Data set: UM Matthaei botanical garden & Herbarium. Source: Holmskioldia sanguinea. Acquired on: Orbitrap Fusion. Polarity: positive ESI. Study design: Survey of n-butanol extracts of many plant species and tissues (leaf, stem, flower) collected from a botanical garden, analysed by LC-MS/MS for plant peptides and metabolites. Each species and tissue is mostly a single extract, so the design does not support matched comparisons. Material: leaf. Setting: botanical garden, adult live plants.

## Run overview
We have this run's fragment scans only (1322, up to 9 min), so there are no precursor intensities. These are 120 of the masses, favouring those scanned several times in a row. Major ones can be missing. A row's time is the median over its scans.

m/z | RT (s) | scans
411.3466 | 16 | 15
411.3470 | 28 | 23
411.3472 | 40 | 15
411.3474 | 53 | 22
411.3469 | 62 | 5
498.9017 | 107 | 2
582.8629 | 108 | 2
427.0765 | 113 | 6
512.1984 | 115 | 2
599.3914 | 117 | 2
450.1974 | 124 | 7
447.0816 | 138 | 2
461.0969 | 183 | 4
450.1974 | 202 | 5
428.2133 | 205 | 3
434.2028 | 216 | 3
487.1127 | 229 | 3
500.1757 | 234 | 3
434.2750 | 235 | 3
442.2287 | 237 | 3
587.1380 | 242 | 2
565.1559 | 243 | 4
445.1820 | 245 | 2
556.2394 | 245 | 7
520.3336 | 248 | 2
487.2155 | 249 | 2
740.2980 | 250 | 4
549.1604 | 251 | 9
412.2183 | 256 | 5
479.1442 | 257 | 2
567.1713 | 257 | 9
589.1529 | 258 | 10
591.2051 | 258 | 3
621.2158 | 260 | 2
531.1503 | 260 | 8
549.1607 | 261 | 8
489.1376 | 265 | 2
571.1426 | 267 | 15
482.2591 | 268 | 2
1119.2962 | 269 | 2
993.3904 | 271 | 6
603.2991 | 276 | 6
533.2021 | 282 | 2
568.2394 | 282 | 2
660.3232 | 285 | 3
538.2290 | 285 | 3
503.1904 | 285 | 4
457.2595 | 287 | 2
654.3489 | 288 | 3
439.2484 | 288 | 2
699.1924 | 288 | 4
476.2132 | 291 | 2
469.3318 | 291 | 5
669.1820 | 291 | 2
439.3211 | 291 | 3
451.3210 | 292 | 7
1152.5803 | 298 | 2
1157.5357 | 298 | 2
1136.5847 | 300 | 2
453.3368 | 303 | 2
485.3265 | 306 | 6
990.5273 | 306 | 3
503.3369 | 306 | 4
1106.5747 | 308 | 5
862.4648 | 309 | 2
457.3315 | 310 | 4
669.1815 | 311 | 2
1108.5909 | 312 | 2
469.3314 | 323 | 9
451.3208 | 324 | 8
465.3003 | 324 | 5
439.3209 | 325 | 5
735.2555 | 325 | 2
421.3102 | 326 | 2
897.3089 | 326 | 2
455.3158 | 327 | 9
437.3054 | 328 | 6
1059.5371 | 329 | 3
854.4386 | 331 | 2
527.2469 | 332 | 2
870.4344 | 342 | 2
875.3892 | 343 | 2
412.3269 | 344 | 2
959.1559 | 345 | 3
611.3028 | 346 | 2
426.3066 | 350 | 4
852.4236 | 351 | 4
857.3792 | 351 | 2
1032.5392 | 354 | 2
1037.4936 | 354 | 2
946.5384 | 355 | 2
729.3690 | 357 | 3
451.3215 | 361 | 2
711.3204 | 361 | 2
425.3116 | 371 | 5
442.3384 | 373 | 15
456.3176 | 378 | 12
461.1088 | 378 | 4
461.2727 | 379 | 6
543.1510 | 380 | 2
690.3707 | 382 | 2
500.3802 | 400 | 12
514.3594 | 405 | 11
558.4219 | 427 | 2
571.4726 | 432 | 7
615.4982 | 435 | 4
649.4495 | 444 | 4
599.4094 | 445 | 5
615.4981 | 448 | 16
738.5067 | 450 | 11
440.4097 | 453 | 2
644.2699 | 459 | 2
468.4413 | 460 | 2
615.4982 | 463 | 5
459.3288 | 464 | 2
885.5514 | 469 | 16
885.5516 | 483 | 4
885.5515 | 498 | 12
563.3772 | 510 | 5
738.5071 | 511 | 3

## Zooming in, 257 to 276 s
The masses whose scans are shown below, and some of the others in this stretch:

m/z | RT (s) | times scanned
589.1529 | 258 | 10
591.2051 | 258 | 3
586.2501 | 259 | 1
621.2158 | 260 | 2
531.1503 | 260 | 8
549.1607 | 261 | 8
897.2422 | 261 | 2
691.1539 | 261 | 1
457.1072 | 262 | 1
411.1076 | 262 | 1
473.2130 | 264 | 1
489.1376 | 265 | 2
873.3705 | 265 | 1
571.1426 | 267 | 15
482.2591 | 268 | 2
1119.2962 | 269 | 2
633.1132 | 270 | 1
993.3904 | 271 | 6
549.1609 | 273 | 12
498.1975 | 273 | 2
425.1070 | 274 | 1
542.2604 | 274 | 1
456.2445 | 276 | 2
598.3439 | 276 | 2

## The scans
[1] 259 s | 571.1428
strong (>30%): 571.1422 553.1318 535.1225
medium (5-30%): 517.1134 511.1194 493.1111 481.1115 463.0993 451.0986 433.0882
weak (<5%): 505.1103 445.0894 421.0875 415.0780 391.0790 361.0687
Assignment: Tentative: Chrysin 6-C-glucoside 8-C-arabinoside (C26H28O13, [M+Na]+), O=c1cc(-c2ccccc2)oc2c(C3OCC(O)C(O)C3O)c(O)c(C3OC(CO)C(O)C(O)C3O)c(O)c12, or a close isomer.
Annotated peaks: 391.0790: C20H16NaO7+; 463.0993: C23H20NaO9+; 481.1115: C23H22NaO10+ (C3H6O3 lost); 553.1318: C26H26NaO12+ (H2O lost); 571.1422: precursor

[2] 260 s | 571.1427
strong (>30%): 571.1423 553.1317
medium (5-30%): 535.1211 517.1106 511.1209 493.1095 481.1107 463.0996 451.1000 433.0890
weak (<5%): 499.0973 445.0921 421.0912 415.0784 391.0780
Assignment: Tentative: Chrysin 6-C-glucoside 8-C-arabinoside (C26H28O13, [M+Na]+), O=c1cc(-c2ccccc2)oc2c(C3OCC(O)C(O)C3O)c(O)c(C3OC(CO)C(O)C(O)C3O)c(O)c12, or a close isomer. Belongs to Phenylpropanoids and polyketides / Flavonoids.
Annotated peaks: 433.0890: C22H18NaO8+; 451.1000: C22H20NaO9+; 463.0996: C23H20NaO9+; 481.1107: C23H22NaO10+ (C3H6O3 lost); 511.1209: C24H24NaO11+ (C2H4O2 lost); 553.1317: C26H26NaO12+ (H2O lost); 571.1423: precursor

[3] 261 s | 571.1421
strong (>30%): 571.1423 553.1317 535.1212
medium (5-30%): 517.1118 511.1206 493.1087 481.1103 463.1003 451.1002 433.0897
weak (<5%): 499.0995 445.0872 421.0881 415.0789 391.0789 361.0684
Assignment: Tentative: Chrysin 6-C-glucoside 8-C-arabinoside (C26H28O13, [M+Na]+), O=c1cc(-c2ccccc2)oc2c(C3OCC(O)C(O)C3O)c(O)c(C3OC(CO)C(O)C(O)C3O)c(O)c12, or a close isomer.
Annotated peaks: 391.0789: C20H16NaO7+; 433.0897: C22H18NaO8+; 451.1002: C22H20NaO9+; 463.1003: C23H20NaO9+; 481.1103: C23H22NaO10+ (C3H6O3 lost); 511.1206: C24H24NaO11+ (C2H4O2 lost); 553.1317: C26H26NaO12+ (H2O lost); 571.1423: precursor

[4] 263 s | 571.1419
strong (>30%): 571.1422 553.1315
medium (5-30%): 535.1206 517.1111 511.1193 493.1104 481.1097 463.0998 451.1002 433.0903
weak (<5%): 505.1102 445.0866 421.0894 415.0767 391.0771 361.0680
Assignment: Level 3: C26H28O13 | [M+Na]+ | Chrysin 6-C-glucoside 8-C-arabinoside or isomer | OC1C(CO)OC(c2c(O)c(C3OCC(O)C(O)C3O)c3oc(-c4ccccc4)cc(=O)c3c2O)C(O)C1O.
Annotated peaks: 421.0894: C21H18NaO8+; 433.0903: C22H18NaO8+; 451.1002: C22H20NaO9+; 463.0998: C23H20NaO9+; 553.1315: C26H26NaO12+ (H2O lost); 571.1422: precursor

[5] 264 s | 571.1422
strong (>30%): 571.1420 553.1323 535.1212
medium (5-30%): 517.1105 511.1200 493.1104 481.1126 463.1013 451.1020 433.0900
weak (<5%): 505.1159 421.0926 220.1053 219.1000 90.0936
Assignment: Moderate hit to Chrysin 6-C-glucoside 8-C-arabinoside, O=c1cc(-c2ccccc2)oc2c(C3OCC(O)C(O)C3O)c(O)c(C3OC(CO)C(O)C(O)C3O)c(O)c12; C26H28O13 as [M+Na]+. The formula is firmer than the structure. (Phenylpropanoids and polyketides / Flavonoids).
Annotated peaks: 433.0900: C22H18NaO8+; 553.1323: C26H26NaO12+ (H2O lost); 571.1420: precursor

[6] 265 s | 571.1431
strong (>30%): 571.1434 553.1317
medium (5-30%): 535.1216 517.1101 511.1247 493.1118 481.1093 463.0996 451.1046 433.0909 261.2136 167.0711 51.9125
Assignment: C26H28O13, [M+Na]+: Chrysin 6-C-glucoside 8-C-arabinoside or an isomer (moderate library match). O=c1cc(-c2ccccc2)oc2c(C3OCC(O)C(O)C3O)c(O)c(C3OC(CO)C(O)C(O)C3O)c(O)c12. Class: Phenylpropanoids and polyketides > Flavonoids.
Annotated peaks: 433.0909: C22H18NaO8+; 451.1046: C24H19O9+; 463.0996: C23H20NaO9+; 511.1247: C26H23O11+; 553.1317: C26H26NaO12+ (H2O lost); 571.1434: precursor

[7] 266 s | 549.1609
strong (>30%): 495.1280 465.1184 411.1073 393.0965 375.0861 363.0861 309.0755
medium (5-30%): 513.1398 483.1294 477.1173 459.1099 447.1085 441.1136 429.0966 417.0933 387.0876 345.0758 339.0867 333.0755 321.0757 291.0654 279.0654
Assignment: C26H29O13+; most likely C26H28O13 as [M+H]+. No structure assigned. Class: Flavonoids.
Chance of each structure for C26H28O13 [M+H]+: Chrysin 6-C-arabinoside 8-C-glucoside, O=c1cc(-c2ccccc2)oc2c(C3OC(CO)C(O)C(O)C3O)c(O)c(C3OCC(O)C(O)C3O)c(O)c12 (12%); Chrysin 6-C-glucoside 8-C-arabinoside, O=c1cc(-c2ccccc2)oc2c(C3OCC(O)C(O)C3O)c(O)c(C3OC(CO)C(O)C(O)C3O)c(O)c12 (11%); O=c1cc(-c2ccccc2)oc2c(C3OC(CO)C(O)C3O)c(O)c(C3OC(CO)C(O)C(O)C3O)c(O)c12 (6%); O=c1cc(-c2ccccc2)oc2c(C3OC(CO)C(O)C(O)C3O)c(O)c(C3OC(CO)C(O)C3O)c(O)c12 (6%); none of these (65%)
Annotated peaks: 279.0654: C17H11O4+; 291.0654: C18H11O4+; 309.0755: C18H13O5+; 321.0757: C19H13O5+; 339.0867: C19H15O6+; 387.0876: C23H15O6+; 411.1073: C22H19O8+; 429.0966: C25H17O7+; 447.1085: C25H19O8+; 459.1099: C26H19O8+; 465.1184: C25H21O9+; 477.1173: C26H21O9+; 483.1294: C25H23O10+; 495.1280: C26H23O10+ (3 H2O lost); 513.1398: C26H25O11+ (2 H2O lost)

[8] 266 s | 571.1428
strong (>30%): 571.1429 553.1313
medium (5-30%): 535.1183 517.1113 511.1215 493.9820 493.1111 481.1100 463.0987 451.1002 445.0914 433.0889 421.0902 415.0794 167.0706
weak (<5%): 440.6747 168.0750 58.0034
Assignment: [M+Na]+ of C26H28O13; probably Chrysin 6-C-glucoside 8-C-arabinoside, O=c1cc(-c2ccccc2)oc2c(C3OCC(O)C(O)C3O)c(O)c(C3OC(CO)C(O)C(O)C3O)c(O)c12 or a near isomer.
Chance of each structure for C26H28O13 [M+Na]+: Chrysin 6-C-glucoside 8-C-arabinoside, O=c1cc(-c2ccccc2)oc2c(C3OCC(O)C(O)C3O)c(O)c(C3OC(CO)C(O)C(O)C3O)c(O)c12 (7%); Chrysin 6-C-arabinoside 8-C-glucoside, O=c1cc(-c2ccccc2)oc2c(C3OC(CO)C(O)C(O)C3O)c(O)c(C3OCC(O)C(O)C3O)c(O)c12 (4%); none of these (89%)
Annotated peaks: 167.0706: C9H11O3+; 421.0902: C21H18NaO8+; 433.0889: C22H18NaO8+; 451.1002: C22H20NaO9+; 481.1100: C23H22NaO10+ (C3H6O3 lost); 493.1111: C24H22NaO10+ (C2H6O3 lost); 511.1215: C24H24NaO11+ (C2H4O2 lost); 553.1313: C26H26NaO12+ (H2O lost); 571.1429: precursor

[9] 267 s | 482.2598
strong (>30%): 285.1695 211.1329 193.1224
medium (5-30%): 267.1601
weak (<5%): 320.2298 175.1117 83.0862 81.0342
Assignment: C21H40NO11+; most likely C21H36O11 as [M+NH4]+. No structure assigned.
Annotated peaks: 81.0342: C5H5O+; 83.0862: C6H11+; 175.1117: C12H15O+; 193.1224: C12H17O2+; 211.1329: C12H19O3+; 285.1695: C15H25O5+

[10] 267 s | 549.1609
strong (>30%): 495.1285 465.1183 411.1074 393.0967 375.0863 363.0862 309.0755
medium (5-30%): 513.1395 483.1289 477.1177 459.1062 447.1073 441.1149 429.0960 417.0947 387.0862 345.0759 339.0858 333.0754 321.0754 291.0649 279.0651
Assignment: C26H29O13+; most likely C26H28O13 as [M+H]+. No structure assigned. Class: Flavonoids.
Chance of each structure for C26H28O13 [M+H]+: Chrysin 6-C-arabinoside 8-C-glucoside, O=c1cc(-c2ccccc2)oc2c(C3OC(CO)C(O)C(O)C3O)c(O)c(C3OCC(O)C(O)C3O)c(O)c12 (12%); Chrysin 6-C-glucoside 8-C-arabinoside, O=c1cc(-c2ccccc2)oc2c(C3OCC(O)C(O)C3O)c(O)c(C3OC(CO)C(O)C(O)C3O)c(O)c12 (11%); O=c1cc(-c2ccccc2)oc2c(C3OC(CO)C(O)C3O)c(O)c(C3OC(CO)C(O)C(O)C3O)c(O)c12 (6%); O=c1cc(-c2ccccc2)oc2c(C3OC(CO)C(O)C(O)C3O)c(O)c(C3OC(CO)C(O)C3O)c(O)c12 (6%); none of these (65%)
Annotated peaks: 279.0651: C17H11O4+; 291.0649: C18H11O4+; 309.0755: C18H13O5+; 321.0754: C19H13O5+; 339.0858: C19H15O6+; 387.0862: C23H15O6+; 411.1074: C22H19O8+; 447.1073: C25H19O8+; 465.1183: C25H21O9+; 477.1177: C26H21O9+; 483.1289: C25H23O10+; 495.1285: C26H23O10+ (3 H2O lost); 513.1395: C26H25O11+ (2 H2O lost)

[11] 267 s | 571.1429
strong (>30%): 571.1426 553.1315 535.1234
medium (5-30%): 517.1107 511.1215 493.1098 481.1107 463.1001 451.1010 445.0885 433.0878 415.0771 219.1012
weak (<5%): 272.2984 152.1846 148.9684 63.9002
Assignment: Ion formula C26H28NaO13+; adduct and structure open. Class: Flavonoids.
Annotated peaks: 219.1012: C13H15O3+; 451.1010: C22H20NaO9+; 463.1001: C23H20NaO9+; 481.1107: C23H22NaO10+ (C3H6O3 lost); 493.1098: C24H22NaO10+ (C2H6O3 lost); 511.1215: C24H24NaO11+ (C2H4O2 lost); 553.1315: C26H26NaO12+ (H2O lost); 571.1426: precursor

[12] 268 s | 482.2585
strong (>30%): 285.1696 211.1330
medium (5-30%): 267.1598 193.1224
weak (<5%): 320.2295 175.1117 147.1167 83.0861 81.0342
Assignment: C21H40NO11+; most likely C21H36O11 as [M+NH4]+. No structure assigned.
Annotated peaks: 81.0342: C5H5O+; 147.1167: C11H15+; 193.1224: C12H17O2+; 211.1330: C12H19O3+; 285.1696: C15H25O5+

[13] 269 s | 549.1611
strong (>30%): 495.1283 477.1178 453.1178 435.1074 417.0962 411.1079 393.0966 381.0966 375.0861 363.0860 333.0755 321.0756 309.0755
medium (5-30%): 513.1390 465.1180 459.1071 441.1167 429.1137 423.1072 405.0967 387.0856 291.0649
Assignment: Ion formula C26H29O13+; adduct and structure open. Class: Flavonoids.
Annotated peaks: 291.0649: C18H11O4+; 309.0755: C18H13O5+; 321.0756: C19H13O5+; 381.0966: C21H17O7+; 405.0967: C23H17O7+; 411.1079: C22H19O8+; 417.0962: C24H17O7+; 423.1072: C23H19O8+; 435.1074: C24H19O8+; 453.1178: C24H21O9+; 459.1071: C26H19O8+; 465.1180: C25H21O9+; 477.1178: C26H21O9+; 495.1283: C26H23O10+ (3 H2O lost); 513.1390: C26H25O11+ (2 H2O lost)

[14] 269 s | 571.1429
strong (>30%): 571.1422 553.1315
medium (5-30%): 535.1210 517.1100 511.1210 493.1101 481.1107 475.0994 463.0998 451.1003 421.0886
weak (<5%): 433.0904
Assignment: Tentative: Chrysin 6-C-glucoside 8-C-arabinoside (C26H28O13, [M+Na]+), O=c1cc(-c2ccccc2)oc2c(C3OCC(O)C(O)C3O)c(O)c(C3OC(CO)C(O)C(O)C3O)c(O)c12, or a close isomer. Compound class: Phenylpropanoids and polyketides > Flavonoids.
Annotated peaks: 433.0904: C22H18NaO8+; 451.1003: C22H20NaO9+; 463.0998: C23H20NaO9+; 481.1107: C23H22NaO10+ (C3H6O3 lost); 511.1210: C24H24NaO11+ (C2H4O2 lost); 553.1315: C26H26NaO12+ (H2O lost); 571.1422: precursor

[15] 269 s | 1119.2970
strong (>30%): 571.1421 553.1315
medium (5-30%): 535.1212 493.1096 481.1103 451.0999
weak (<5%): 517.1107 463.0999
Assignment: Appears at about the same time as scan 8, and the two masses fit one molecule, C26H28O13, as [M+Na]+ there and [2M+Na]+ here. So this ion is probably C52H56NaO26+.

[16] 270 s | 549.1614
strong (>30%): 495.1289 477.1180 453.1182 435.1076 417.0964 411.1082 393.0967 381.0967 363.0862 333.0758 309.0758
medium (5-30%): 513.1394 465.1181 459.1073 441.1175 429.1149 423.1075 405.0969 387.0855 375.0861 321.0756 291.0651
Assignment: Ion formula C26H29O13+; adduct and structure open. Class: Flavonoids.
Annotated peaks: 291.0651: C18H11O4+; 309.0758: C18H13O5+; 321.0756: C19H13O5+; 381.0967: C21H17O7+; 405.0969: C23H17O7+; 411.1082: C22H19O8+; 417.0964: C24H17O7+; 423.1075: C23H19O8+; 435.1076: C24H19O8+; 441.1175: C23H21O9+; 453.1182: C24H21O9+; 459.1073: C26H19O8+; 465.1181: C25H21O9+; 477.1180: C26H21O9+; 495.1289: C26H23O10+ (3 H2O lost); 513.1394: C26H25O11+ (2 H2O lost)

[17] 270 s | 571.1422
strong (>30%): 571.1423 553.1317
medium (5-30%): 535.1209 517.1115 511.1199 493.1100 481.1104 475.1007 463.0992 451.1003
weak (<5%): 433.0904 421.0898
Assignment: Level 3: C26H28O13 | [M+Na]+ | Chrysin 6-C-glucoside 8-C-arabinoside or isomer | O=c1cc(-c2ccccc2)oc2c(C3OCC(O)C(O)C3O)c(O)c(C3OC(CO)C(O)C(O)C3O)c(O)c12. (Flavonoids).
Annotated peaks: 421.0898: C21H18NaO8+; 433.0904: C22H18NaO8+; 451.1003: C22H20NaO9+; 481.1104: C23H22NaO10+ (C3H6O3 lost); 553.1317: C26H26NaO12+ (H2O lost); 571.1423: precursor

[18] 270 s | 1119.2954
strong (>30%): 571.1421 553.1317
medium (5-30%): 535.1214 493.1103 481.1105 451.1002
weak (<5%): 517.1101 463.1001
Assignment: Elutes with scan 8, and the two masses fit one molecule, C26H28O13, as [M+Na]+ there and [2M+Na]+ here. That would make the ion C52H56NaO26+.

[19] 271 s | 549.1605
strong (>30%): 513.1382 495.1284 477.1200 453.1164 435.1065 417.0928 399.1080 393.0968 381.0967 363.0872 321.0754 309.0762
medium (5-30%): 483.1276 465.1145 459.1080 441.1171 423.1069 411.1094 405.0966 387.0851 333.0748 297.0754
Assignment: Ion formula C26H29O13+; adduct and structure open.

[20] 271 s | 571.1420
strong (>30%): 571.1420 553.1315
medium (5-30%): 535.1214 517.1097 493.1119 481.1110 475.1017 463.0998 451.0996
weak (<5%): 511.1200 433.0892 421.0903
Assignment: [M+Na]+ of C26H28O13; probably Chrysin 6-C-glucoside 8-C-arabinoside, O=c1cc(-c2ccccc2)oc2c(C3OCC(O)C(O)C3O)c(O)c(C3OC(CO)C(O)C(O)C3O)c(O)c12 or a near isomer. Class: Flavonoids.
Chance of each structure for C26H28O13 [M+Na]+: Chrysin 6-C-glucoside 8-C-arabinoside, O=c1cc(-c2ccccc2)oc2c(C3OCC(O)C(O)C3O)c(O)c(C3OC(CO)C(O)C(O)C3O)c(O)c12 (7%); Chrysin 6-C-arabinoside 8-C-glucoside, O=c1cc(-c2ccccc2)oc2c(C3OC(CO)C(O)C(O)C3O)c(O)c(C3OCC(O)C(O)C3O)c(O)c12 (4%); none of these (89%)
Annotated peaks: 421.0903: C21H18NaO8+; 433.0892: C22H18NaO8+; 451.0996: C22H20NaO9+; 463.0998: C23H20NaO9+; 481.1110: C23H22NaO10+ (C3H6O3 lost); 493.1119: C24H22NaO10+ (C2H6O3 lost); 553.1315: C26H26NaO12+ (H2O lost); 571.1420: precursor

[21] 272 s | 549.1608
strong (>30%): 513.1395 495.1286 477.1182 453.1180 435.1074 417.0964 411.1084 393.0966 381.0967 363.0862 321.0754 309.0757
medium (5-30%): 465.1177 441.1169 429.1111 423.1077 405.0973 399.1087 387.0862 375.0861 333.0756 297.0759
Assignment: Ion formula C26H29O13+; adduct and structure open. Class: Flavonoids.
Annotated peaks: 297.0759: C17H13O5+; 309.0757: C18H13O5+; 321.0754: C19H13O5+; 381.0967: C21H17O7+; 387.0862: C23H15O6+; 399.1087: C21H19O8+; 405.0973: C23H17O7+; 411.1084: C22H19O8+; 417.0964: C24H17O7+; 423.1077: C23H19O8+; 435.1074: C24H19O8+; 453.1180: C24H21O9+; 465.1177: C25H21O9+; 477.1182: C26H21O9+; 495.1286: C26H23O10+ (3 H2O lost); 513.1395: C26H25O11+ (2 H2O lost)

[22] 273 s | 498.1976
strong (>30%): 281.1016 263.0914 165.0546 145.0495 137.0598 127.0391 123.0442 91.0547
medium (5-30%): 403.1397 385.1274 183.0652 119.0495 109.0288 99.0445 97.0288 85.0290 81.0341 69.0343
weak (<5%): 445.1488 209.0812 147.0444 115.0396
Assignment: C23H32NO11+; most likely C23H28O11 as [M+NH4]+. No structure assigned.
Annotated peaks: 69.0343: C4H5O+; 81.0341: C5H5O+; 85.0290: C4H5O2+; 91.0547: C7H7+; 97.0288: C5H5O2+; 99.0445: C5H7O2+; 109.0288: C6H5O2+; 119.0495: C8H7O+; 123.0442: C7H7O2+; 127.0391: C6H7O3+; 137.0598: C8H9O2+; 145.0495: C6H9O4+; 147.0444: C9H7O2+; 165.0546: C9H9O3+; 183.0652: C9H11O4+; 209.0812: C11H13O4+; 263.0914: C14H15O5+; 281.1016: C14H17O6+; 403.1397: C21H23O8+

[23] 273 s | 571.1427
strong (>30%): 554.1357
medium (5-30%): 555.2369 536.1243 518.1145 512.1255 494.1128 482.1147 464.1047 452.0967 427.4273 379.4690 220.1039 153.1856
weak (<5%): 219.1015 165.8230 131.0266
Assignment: Ion formula C26H28NaO13+; adduct and structure open. A better scan would help confirm this.

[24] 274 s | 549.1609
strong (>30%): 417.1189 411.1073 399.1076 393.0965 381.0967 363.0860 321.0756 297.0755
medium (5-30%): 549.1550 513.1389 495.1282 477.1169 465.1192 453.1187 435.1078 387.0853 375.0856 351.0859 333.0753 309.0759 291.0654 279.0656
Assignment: Tentatively Chrysin 6-C-arabinoside 8-C-glucoside, O=c1cc(-c2ccccc2)oc2c(C3OC(CO)C(O)C(O)C3O)c(O)c(C3OCC(O)C(O)C3O)c(O)c12 or a related isomer (C26H28O13, [M+H]+). Class: Flavonoids.
Annotated peaks: 279.0656: C17H11O4+; 291.0654: C18H11O4+; 297.0755: C17H13O5+; 309.0759: C18H13O5+; 321.0756: C19H13O5+; 351.0859: C20H15O6+; 381.0967: C21H17O7+; 399.1076: C21H19O8+; 411.1073: C22H19O8+; 417.1189: C21H21O9+; 435.1078: C24H19O8+; 453.1187: C24H21O9+; 465.1192: C25H21O9+; 495.1282: C26H23O10+ (3 H2O lost); 513.1389: C26H25O11+ (2 H2O lost); 549.1550: precursor

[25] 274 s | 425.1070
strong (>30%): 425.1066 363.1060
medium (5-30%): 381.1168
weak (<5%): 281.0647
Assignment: Ranked ion formulas (unconfirmed): C13H22N4O10P+ 0.54. Top candidate: [M+H]+ of C13H21N4O10P. Assuming C13H22N4O10P+: assigned ions: 381.1168 C12H22N4O8P+, 363.1060 C12H20N4O7P+. Neutral losses: CO2 to 381.1168.

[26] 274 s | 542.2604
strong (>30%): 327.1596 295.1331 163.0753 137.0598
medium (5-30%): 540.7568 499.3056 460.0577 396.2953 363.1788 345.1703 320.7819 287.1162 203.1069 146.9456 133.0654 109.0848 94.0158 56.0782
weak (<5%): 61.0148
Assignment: Tentatively Secoisolariciresinol monoglucoside, COc1cc(CC(CO)C(COC2OC(CO)C(O)C(O)C2O)Cc2ccc(O)c(OC)c2)ccc1O or a related isomer (C26H36O11, [M+NH4]+).
Annotated peaks: 133.0654: C9H9O+; 137.0598: C8H9O2+; 163.0753: C10H11O2+; 203.1069: C13H15O2+; 295.1331: C19H19O3+; 345.1703: C20H25O5+

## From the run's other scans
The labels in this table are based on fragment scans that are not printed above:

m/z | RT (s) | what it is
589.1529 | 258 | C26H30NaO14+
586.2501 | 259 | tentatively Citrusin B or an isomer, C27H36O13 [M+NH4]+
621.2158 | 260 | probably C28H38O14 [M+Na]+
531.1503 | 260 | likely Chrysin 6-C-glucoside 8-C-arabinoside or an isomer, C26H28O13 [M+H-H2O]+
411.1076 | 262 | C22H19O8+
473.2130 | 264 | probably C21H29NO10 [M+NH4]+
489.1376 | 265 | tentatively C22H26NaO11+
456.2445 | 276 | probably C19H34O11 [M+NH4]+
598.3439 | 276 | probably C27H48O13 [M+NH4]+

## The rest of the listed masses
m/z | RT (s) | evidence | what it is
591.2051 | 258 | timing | probably [M+Na]+ of the molecule that gives 586.2501 (tentatively Citrusin B or an isomer)
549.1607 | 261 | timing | probably [M+H]+ of the molecule that gives 531.1503 (likely Chrysin 6-C-glucoside 8-C-arabinoside or an isomer)
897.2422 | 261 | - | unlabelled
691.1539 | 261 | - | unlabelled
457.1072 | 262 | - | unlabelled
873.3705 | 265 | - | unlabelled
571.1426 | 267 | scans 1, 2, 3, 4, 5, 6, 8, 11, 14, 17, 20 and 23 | likely Chrysin 6-C-glucoside 8-C-arabinoside or an isomer, C26H28O13 [M+Na]+
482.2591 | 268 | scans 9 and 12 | probably C21H36O11 [M+NH4]+
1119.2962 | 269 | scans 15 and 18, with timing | probably [2M+Na]+ of the molecule that gives 571.1426 (likely Chrysin 6-C-glucoside 8-C-arabinoside or an isomer)
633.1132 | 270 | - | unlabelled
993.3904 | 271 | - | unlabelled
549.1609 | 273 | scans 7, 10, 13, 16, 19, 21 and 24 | tentatively Chrysin 6-C-arabinoside 8-C-glucoside or an isomer, C26H28O13 [M+H]+
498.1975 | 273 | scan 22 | probably C23H28O11 [M+NH4]+
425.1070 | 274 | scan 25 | unlabelled
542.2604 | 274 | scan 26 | tentatively Secoisolariciresinol monoglucoside or an isomer, C26H36O11 [M+NH4]+

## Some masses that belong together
- At 259 s, 2 masses probably come from one molecule, tentatively Citrusin B or an isomer (C27H36O13): 586.2501 [M+NH4]+ and 591.2051 [M+Na]+.
- At 260 s, 2 masses probably come from one molecule, likely Chrysin 6-C-glucoside 8-C-arabinoside or an isomer (C26H28O13): 531.1503 [M+H-H2O]+ and 549.1607 [M+H]+.
- At 267 s, 2 masses probably come from one molecule, likely Chrysin 6-C-glucoside 8-C-arabinoside or an isomer (C26H28O13): 571.1426 [M+Na]+ and 1119.2962 [2M+Na]+.